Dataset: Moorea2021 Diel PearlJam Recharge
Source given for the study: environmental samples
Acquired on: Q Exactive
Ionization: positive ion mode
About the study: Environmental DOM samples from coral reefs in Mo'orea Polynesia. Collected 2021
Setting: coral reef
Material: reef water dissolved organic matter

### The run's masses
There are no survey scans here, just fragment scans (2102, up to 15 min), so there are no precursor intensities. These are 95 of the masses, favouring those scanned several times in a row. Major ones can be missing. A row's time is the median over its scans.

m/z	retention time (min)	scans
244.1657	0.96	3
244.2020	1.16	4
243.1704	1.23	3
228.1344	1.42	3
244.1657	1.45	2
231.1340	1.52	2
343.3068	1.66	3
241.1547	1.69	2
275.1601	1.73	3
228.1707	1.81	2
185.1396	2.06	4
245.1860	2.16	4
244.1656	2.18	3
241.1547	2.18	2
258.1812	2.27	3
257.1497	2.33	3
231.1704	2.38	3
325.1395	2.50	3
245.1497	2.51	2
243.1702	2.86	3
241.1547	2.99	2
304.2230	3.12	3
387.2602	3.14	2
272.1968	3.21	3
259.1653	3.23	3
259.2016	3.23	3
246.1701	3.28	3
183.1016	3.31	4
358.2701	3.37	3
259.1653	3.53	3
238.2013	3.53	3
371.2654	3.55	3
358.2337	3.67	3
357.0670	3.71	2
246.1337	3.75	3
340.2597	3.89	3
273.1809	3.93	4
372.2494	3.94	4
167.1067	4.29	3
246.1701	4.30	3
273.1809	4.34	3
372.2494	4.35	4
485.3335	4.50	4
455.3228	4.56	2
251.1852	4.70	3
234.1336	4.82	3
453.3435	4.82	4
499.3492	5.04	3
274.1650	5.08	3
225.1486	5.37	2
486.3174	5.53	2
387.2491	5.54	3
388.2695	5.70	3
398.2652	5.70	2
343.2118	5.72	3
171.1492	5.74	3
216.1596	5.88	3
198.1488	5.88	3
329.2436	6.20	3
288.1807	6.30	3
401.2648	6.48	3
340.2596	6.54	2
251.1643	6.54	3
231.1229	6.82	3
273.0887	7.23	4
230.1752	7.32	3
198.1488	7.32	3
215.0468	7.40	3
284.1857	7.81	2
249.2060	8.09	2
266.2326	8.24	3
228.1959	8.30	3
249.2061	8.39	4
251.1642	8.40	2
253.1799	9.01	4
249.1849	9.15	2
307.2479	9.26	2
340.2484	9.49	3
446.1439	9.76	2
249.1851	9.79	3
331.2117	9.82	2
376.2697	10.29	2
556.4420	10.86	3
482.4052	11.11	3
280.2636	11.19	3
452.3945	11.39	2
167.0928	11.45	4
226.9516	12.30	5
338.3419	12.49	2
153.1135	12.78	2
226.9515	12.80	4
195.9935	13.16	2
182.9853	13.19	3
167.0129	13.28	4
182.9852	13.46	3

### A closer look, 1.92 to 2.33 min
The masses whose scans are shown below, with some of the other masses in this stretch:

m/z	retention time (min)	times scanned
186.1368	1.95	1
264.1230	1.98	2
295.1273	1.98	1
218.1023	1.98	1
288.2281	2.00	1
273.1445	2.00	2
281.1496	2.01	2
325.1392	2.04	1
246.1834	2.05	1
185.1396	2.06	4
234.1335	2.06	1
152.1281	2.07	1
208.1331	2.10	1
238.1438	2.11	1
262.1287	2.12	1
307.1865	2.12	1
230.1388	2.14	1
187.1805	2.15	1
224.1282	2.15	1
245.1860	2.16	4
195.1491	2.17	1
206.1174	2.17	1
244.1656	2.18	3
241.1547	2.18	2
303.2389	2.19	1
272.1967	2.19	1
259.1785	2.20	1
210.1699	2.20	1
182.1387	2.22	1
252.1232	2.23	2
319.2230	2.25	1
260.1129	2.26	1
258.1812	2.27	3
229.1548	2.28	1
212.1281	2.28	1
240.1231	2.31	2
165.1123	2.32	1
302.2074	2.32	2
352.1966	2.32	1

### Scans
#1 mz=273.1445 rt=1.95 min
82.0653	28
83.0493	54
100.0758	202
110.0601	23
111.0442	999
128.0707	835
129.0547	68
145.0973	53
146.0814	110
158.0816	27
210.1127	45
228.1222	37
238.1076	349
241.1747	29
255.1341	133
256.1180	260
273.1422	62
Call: C12H21N2O5+; most likely C12H20N2O5 as [M+H]+. No structure assigned. Confidence 0.90.
Peak formulas, by exact mass: 83.0493 C5H7O+ | 100.0758 C5H10NO+ | 111.0442 C6H7O2+ | 128.0707 C6H10NO2+ | 129.0547 C6H9O3+ | 145.0973 C6H13N2O2+ | 146.0814 C6H12NO3+ | 210.1127 C11H16NO3+ | 238.1076 C12H16NO4+ | 255.1341 C12H19N2O4+ | 256.1180 C12H18NO5+ | 273.1422 precursor

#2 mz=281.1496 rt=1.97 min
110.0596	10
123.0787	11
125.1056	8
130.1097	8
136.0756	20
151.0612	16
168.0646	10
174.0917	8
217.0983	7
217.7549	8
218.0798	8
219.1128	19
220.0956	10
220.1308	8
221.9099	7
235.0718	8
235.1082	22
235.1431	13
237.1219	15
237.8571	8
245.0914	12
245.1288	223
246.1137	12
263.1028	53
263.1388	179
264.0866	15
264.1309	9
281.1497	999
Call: Composition C14H21N2O4+; not identified further. Confidence 0.99.
Chance of each structure for C14H20N2O4 [M+H]+: NCCCC(NC(Cc1ccccc1)C(=O)O)C(=O)O 15% | 2,5-bis(propylamino)terephthalic acid, CCCNc1cc(C(=O)O)c(NCCC)cc1C(=O)O 9% | none of these 76%
Peak formulas, by exact mass: 110.0596 C6H8NO+ | 136.0756 C8H10NO+ | 219.1128 C12H15N2O2+ | 235.1082 C12H15N2O3+ | 245.1288 C14H17N2O2+ | 263.1388 C14H19N2O3+ | 281.1497 precursor

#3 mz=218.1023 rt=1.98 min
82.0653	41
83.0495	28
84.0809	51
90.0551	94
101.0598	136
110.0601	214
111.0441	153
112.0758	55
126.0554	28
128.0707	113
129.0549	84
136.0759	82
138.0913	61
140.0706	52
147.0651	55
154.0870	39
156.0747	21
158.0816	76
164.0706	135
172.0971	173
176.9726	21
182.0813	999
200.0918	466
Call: C9H16NO5+; most likely C9H15NO5 as [M+H]+. No structure assigned. Confidence 0.95.
Peak formulas, by exact mass: 82.0653 C5H8N+ | 84.0809 C5H10N+ | 90.0551 C3H8NO2+ | 101.0598 C5H9O2+ | 110.0601 C6H8NO+ | 111.0441 C6H7O2+ | 112.0758 C6H10NO+ | 128.0707 C6H10NO2+ | 129.0549 C6H9O3+ | 136.0759 C8H10NO+ | 138.0913 C8H12NO+ | 140.0706 C7H10NO2+ | 147.0651 C6H11O4+ | 158.0816 C7H12NO3+ | 164.0706 C9H10NO2+ | 172.0971 C8H14NO3+ | 182.0813 C9H12NO3+ | 200.0918 C9H14NO4+

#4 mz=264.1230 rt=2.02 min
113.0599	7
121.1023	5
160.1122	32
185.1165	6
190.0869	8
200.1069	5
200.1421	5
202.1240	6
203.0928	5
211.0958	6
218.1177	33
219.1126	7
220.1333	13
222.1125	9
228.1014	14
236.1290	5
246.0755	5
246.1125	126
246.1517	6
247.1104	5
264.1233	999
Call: C14H18NO4+; most likely C14H17NO4 as [M+H]+. No structure assigned. Confidence 0.72.
Peak formulas, by exact mass: 113.0599 C6H9O2+ | 160.1122 C11H14N+ | 190.0869 C11H12NO2+ | 211.0958 C11H15O4+ | 218.1177 C13H16NO2+ | 220.1333 C13H18NO2+ | 222.1125 C12H16NO3+ | 228.1014 C14H14NO2+ | 236.1290 C13H18NO3+ | 246.1125 C14H16NO3+ | 264.1233 precursor

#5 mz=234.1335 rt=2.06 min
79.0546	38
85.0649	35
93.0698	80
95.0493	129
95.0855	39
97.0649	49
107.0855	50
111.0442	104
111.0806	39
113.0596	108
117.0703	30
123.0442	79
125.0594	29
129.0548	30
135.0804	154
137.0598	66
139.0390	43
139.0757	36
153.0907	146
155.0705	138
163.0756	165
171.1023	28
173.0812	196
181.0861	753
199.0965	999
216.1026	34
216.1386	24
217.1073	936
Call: C10H20NO5+; most likely C10H16O5 as [M+NH4]+. No structure assigned. Confidence 0.98.
Peak formulas, by exact mass: 93.0698 C7H9+ | 95.0493 C6H7O+ | 97.0649 C6H9O+ | 107.0855 C8H11+ | 111.0442 C6H7O2+ | 113.0596 C6H9O2+ | 123.0442 C7H7O2+ | 135.0804 C9H11O+ | 137.0598 C8H9O2+ | 139.0390 C7H7O3+ | 153.0907 C9H13O2+ | 155.0705 C8H11O3+ | 163.0756 C10H11O2+ | 173.0812 C8H13O4+ | 181.0861 C10H13O3+ | 199.0965 C10H15O4+ | 217.1073 C10H17O5+

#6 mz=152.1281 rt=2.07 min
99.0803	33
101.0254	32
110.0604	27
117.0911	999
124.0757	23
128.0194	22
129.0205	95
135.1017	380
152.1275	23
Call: C6H18NO3+; most likely C6H14O3 as [M+NH4]+. No structure assigned. Confidence 0.97.
Chance of each structure for C6H14O3 [M+NH4]+: Trimethylolpropane, CCC(CO)(CO)CO 25% | 1,1'-oxydi-2-propanol, CC(O)COCC(C)O 13% | 3-(3-hydroxypropoxy)propan-1-ol, OCCCOCCCO 3% | none of these 59%
Peak formulas, by exact mass: 117.0911 C6H13O2+ | 135.1017 C6H15O3+ | 152.1275 precursor

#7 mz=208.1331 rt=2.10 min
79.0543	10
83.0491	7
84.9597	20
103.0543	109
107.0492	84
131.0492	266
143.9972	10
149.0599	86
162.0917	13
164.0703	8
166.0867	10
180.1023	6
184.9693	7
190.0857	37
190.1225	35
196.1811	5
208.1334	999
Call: Composition C12H18NO2+; not identified further. Confidence 1.00.
Peak formulas, by exact mass: 103.0543 C8H7+ | 107.0492 C7H7O+ | 131.0492 C9H7O+ | 149.0599 C9H9O2+ | 162.0917 C10H12NO+ | 190.1225 C12H16NO+ | 208.1334 precursor

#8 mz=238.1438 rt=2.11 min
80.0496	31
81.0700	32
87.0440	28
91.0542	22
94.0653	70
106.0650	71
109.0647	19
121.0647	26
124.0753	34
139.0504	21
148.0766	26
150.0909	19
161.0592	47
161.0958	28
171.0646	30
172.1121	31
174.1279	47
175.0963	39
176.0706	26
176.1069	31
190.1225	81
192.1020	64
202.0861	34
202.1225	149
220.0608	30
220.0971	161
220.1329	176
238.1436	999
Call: Composition C13H20NO3+; not identified further. Confidence 1.00.
Peak formulas, by exact mass: 80.0496 C5H6N+ | 81.0700 C6H9+ | 87.0440 C4H7O2+ | 91.0542 C7H7+ | 94.0653 C6H8N+ | 106.0650 C7H8N+ | 109.0647 C7H9O+ | 121.0647 C8H9O+ | 124.0753 C7H10NO+ | 148.0766 C9H10NO+ | 150.0909 C9H12NO+ | 161.0592 C10H9O2+ | 161.0958 C11H13O+ | 172.1121 C12H14N+ | 174.1279 C12H16N+ | 176.0706 C10H10NO2+ | 176.1069 C11H14NO+ | 190.1225 C12H16NO+ | 192.1020 C11H14NO2+ | 202.1225 C13H16NO+ | 220.1329 C13H18NO2+ | 238.1436 precursor

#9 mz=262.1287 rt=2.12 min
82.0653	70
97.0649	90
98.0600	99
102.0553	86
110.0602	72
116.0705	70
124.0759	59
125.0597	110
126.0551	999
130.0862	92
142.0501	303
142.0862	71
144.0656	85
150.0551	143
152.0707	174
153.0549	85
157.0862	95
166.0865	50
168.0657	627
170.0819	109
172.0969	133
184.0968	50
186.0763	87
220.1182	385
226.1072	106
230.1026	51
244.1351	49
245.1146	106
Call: Composition C11H20NO6+; not identified further. Confidence 1.00.
Peak formulas, by exact mass: 82.0653 C5H8N+ | 97.0649 C6H9O+ | 98.0600 C5H8NO+ | 102.0553 C4H8NO2+ | 110.0602 C6H8NO+ | 116.0705 C5H10NO2+ | 124.0759 C7H10NO+ | 125.0597 C7H9O2+ | 126.0551 C6H8NO2+ | 130.0862 C6H12NO2+ | 142.0501 C6H8NO3+ | 142.0862 C7H12NO2+ | 144.0656 C6H10NO3+ | 150.0551 C8H8NO2+ | 152.0707 C8H10NO2+ | 153.0549 C8H9O3+ | 157.0862 C8H13O3+ | 166.0865 C9H12NO2+ | 168.0657 C8H10NO3+ | 170.0819 C8H12NO3+ | 172.0969 C8H14NO3+ | 184.0968 C9H14NO3+ | 186.0763 C8H12NO4+ | 220.1182 C9H18NO5+ | 226.1072 C11H16NO4+ | 230.1026 C10H16NO5+

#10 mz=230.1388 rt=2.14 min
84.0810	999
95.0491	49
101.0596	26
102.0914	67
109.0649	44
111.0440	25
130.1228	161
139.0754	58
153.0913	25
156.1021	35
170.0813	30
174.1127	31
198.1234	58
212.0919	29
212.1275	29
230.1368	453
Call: C11H20NO4+; most likely C11H19NO4 as [M+H]+. No structure assigned. Confidence 0.90.
Peak formulas, by exact mass: 84.0810 C5H10N+ | 95.0491 C6H7O+ | 102.0914 C5H12NO+ | 109.0649 C7H9O+ | 130.1228 C7H16NO+ | 139.0754 C8H11O2+ | 230.1368 precursor

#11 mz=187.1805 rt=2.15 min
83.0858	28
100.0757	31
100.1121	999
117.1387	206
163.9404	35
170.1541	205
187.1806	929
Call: C10H23N2O+; most likely C10H22N2O as [M+H]+. No structure assigned. Confidence 0.98.
Chance of each structure for C10H22N2O [M+H]+: N-(6-aminohexyl)butanamide, CCCC(=O)NCCCCCCN (in silico) 17% | none of these 83%
Peak formulas, by exact mass: 100.1121 C6H14N+ | 117.1387 C6H17N2+ | 170.1541 C10H20NO+ | 187.1806 precursor

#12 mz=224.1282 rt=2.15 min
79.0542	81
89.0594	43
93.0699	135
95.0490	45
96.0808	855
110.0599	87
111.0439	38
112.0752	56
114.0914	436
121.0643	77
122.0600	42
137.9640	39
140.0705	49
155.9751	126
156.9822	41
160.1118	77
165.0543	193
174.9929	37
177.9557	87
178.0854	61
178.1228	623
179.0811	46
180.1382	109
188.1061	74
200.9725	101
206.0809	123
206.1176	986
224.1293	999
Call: Composition C12H18NO3+; not identified further. Confidence 1.00.
Peak formulas, by exact mass: 79.0542 C6H7+ | 93.0699 C7H9+ | 95.0490 C6H7O+ | 96.0808 C6H10N+ | 110.0599 C6H8NO+ | 112.0752 C6H10NO+ | 114.0914 C6H12NO+ | 121.0643 C8H9O+ | 122.0600 C7H8NO+ | 140.0705 C7H10NO2+ | 160.1118 C11H14N+ | 165.0543 C9H9O3+ | 178.0854 C10H12NO2+ | 178.1228 C11H16NO+ | 180.1382 C11H18NO+ | 188.1061 C12H14NO+ | 206.1176 C12H16NO2+ | 224.1293 precursor

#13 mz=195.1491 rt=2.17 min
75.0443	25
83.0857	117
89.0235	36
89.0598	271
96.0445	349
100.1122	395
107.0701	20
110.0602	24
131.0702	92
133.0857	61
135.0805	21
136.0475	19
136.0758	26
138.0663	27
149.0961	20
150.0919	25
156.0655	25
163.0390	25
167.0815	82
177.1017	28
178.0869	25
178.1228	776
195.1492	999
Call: Composition C11H19N2O+; not identified further. Confidence 0.99.
Peak formulas, by exact mass: 83.0857 C6H11+ | 96.0445 C5H6NO+ | 100.1122 C6H14N+ | 178.1228 C11H16NO+ | 195.1492 precursor

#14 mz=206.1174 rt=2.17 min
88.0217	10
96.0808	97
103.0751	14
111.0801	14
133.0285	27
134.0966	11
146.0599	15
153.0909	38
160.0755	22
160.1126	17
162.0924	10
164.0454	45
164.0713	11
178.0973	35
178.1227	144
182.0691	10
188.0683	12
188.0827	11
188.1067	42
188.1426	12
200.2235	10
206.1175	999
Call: Ion formula probably C12H16NO2+. Confidence 0.76.
Peak formulas, by exact mass: 96.0808 C6H10N+ | 103.0751 C5H11O2+ | 111.0801 C7H11O+ | 133.0285 C8H5O2+ | 134.0966 C9H12N+ | 146.0599 C9H8NO+ | 153.0909 C9H13O2+ | 160.0755 C10H10NO+ | 160.1126 C11H14N+ | 162.0924 C10H12NO+ | 164.0713 C9H10NO2+ | 178.1227 C11H16NO+ | 188.1067 C12H14NO+ | 206.1175 precursor

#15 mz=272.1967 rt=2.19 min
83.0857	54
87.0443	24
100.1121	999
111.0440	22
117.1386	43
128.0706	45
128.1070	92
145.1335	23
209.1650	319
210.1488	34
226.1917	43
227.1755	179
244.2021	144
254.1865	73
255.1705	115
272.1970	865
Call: C13H26N3O3+; most likely C13H25N3O3 as [M+H]+. No structure assigned. Confidence 0.80.
Peak formulas, by exact mass: 83.0857 C6H11+ | 100.1121 C6H14N+ | 117.1386 C6H17N2+ | 128.0706 C6H10NO2+ | 128.1070 C7H14NO+ | 209.1650 C12H21N2O+ | 226.1917 C12H24N3O+ | 227.1755 C12H23N2O2+ | 244.2021 C12H26N3O2+ | 254.1865 C13H24N3O2+ | 255.1705 C13H23N2O3+ | 272.1970 precursor

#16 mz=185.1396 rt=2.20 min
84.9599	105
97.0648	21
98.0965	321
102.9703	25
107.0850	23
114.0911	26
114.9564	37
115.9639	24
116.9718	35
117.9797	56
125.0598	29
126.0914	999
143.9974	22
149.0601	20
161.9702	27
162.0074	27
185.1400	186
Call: Composition C8H17N4O+; not identified further. Confidence 0.97.
Peak formulas, by exact mass: 98.0965 C6H12N+ | 126.0914 C7H12NO+ | 185.1400 precursor

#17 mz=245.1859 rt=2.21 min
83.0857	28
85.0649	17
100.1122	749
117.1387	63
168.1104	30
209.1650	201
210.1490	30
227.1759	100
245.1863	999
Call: C12H25N2O3+; most likely C12H24N2O3 as [M+H]+. No structure assigned. Confidence 0.99.
Chance of each structure for C12H24N2O3 [M+H]+: 6-(6-aminohexylamino)-6-oxohexanoic acid, NCCCCCCNC(=O)CCCCC(=O)O (in silico) 22% | none of these 78%
Peak formulas, by exact mass: 100.1122 C6H14N+ | 117.1387 C6H17N2+ | 209.1650 C12H21N2O+ | 210.1490 C12H20NO2+ | 227.1759 C12H23N2O2+ | 245.1863 precursor

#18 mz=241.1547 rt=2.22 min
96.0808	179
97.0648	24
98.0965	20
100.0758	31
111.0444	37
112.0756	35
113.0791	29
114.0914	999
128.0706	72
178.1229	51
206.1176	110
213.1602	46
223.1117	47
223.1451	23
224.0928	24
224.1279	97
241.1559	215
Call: Composition C12H21N2O3+; not identified further. Confidence 0.99.
Peak formulas, by exact mass: 96.0808 C6H10N+ | 114.0914 C6H12NO+ | 128.0706 C6H10NO2+ | 178.1229 C11H16NO+ | 206.1176 C12H16NO2+ | 213.1602 C11H21N2O2+ | 224.1279 C12H18NO3+ | 241.1559 precursor

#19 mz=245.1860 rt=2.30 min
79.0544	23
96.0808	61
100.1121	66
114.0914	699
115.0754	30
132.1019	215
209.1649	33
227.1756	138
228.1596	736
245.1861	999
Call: [M+H]+ of C12H24N2O3, probably N-(6-aminohexanoyl)-6-aminohexanoic acid, NCCCCCC(=O)NCCCCCC(=O)O. Confidence 0.74.
Chance of each structure for C12H24N2O3 [M+H]+: N-(6-aminohexanoyl)-6-aminohexanoic acid, NCCCCCC(=O)NCCCCCC(=O)O 74% | none of these 26%
Peak formulas, by exact mass: 96.0808 C6H10N+ | 100.1121 C6H14N+ | 114.0914 C6H12NO+ | 115.0754 C6H11O2+ | 132.1019 C6H14NO2+ | 209.1649 C12H21N2O+ | 227.1756 C12H23N2O2+ | 228.1596 C12H22NO3+ | 245.1861 precursor

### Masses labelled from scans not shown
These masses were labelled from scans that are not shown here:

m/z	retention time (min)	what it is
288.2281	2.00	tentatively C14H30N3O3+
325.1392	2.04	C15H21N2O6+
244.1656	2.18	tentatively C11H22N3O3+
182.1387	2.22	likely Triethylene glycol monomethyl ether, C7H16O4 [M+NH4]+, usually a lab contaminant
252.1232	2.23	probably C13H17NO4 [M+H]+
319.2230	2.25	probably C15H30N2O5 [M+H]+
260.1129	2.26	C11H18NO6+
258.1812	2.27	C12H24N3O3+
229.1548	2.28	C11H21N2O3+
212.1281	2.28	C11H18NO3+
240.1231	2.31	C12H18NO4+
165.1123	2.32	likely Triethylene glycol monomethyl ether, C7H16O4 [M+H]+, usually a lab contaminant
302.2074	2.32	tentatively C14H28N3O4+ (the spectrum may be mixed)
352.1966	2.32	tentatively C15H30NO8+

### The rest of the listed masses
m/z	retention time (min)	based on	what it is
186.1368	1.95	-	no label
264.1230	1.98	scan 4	probably C14H17NO4 [M+H]+
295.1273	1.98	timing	probably [M+Na]+ of the molecule that gives 273.1445 (C12H20N2O5)
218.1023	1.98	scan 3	probably C9H15NO5 [M+H]+
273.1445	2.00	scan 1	probably C12H20N2O5 [M+H]+
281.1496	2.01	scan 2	C14H21N2O4+
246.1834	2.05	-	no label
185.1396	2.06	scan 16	C8H17N4O+
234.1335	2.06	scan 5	probably C10H16O5 [M+NH4]+
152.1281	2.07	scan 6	probably C6H14O3 [M+NH4]+
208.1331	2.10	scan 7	C12H18NO2+
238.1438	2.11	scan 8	C13H20NO3+
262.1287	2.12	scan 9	C11H20NO6+
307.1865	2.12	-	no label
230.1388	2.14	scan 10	probably C11H19NO4 [M+H]+
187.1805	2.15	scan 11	probably C10H22N2O [M+H]+
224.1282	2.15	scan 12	C12H18NO3+
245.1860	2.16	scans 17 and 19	likely N-(6-aminohexanoyl)-6-aminohexanoic acid, C12H24N2O3 [M+H]+, usually a lab contaminant
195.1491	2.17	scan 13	C11H19N2O+
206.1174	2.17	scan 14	tentatively C12H16NO2+
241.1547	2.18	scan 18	C12H21N2O3+
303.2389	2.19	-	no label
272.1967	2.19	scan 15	probably C13H25N3O3 [M+H]+
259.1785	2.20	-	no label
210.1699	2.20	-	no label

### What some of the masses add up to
- At 2.00 min, 2 masses probably come from one molecule, C12H20N2O5: 273.1445 [M+H]+ and 295.1273 [M+Na]+.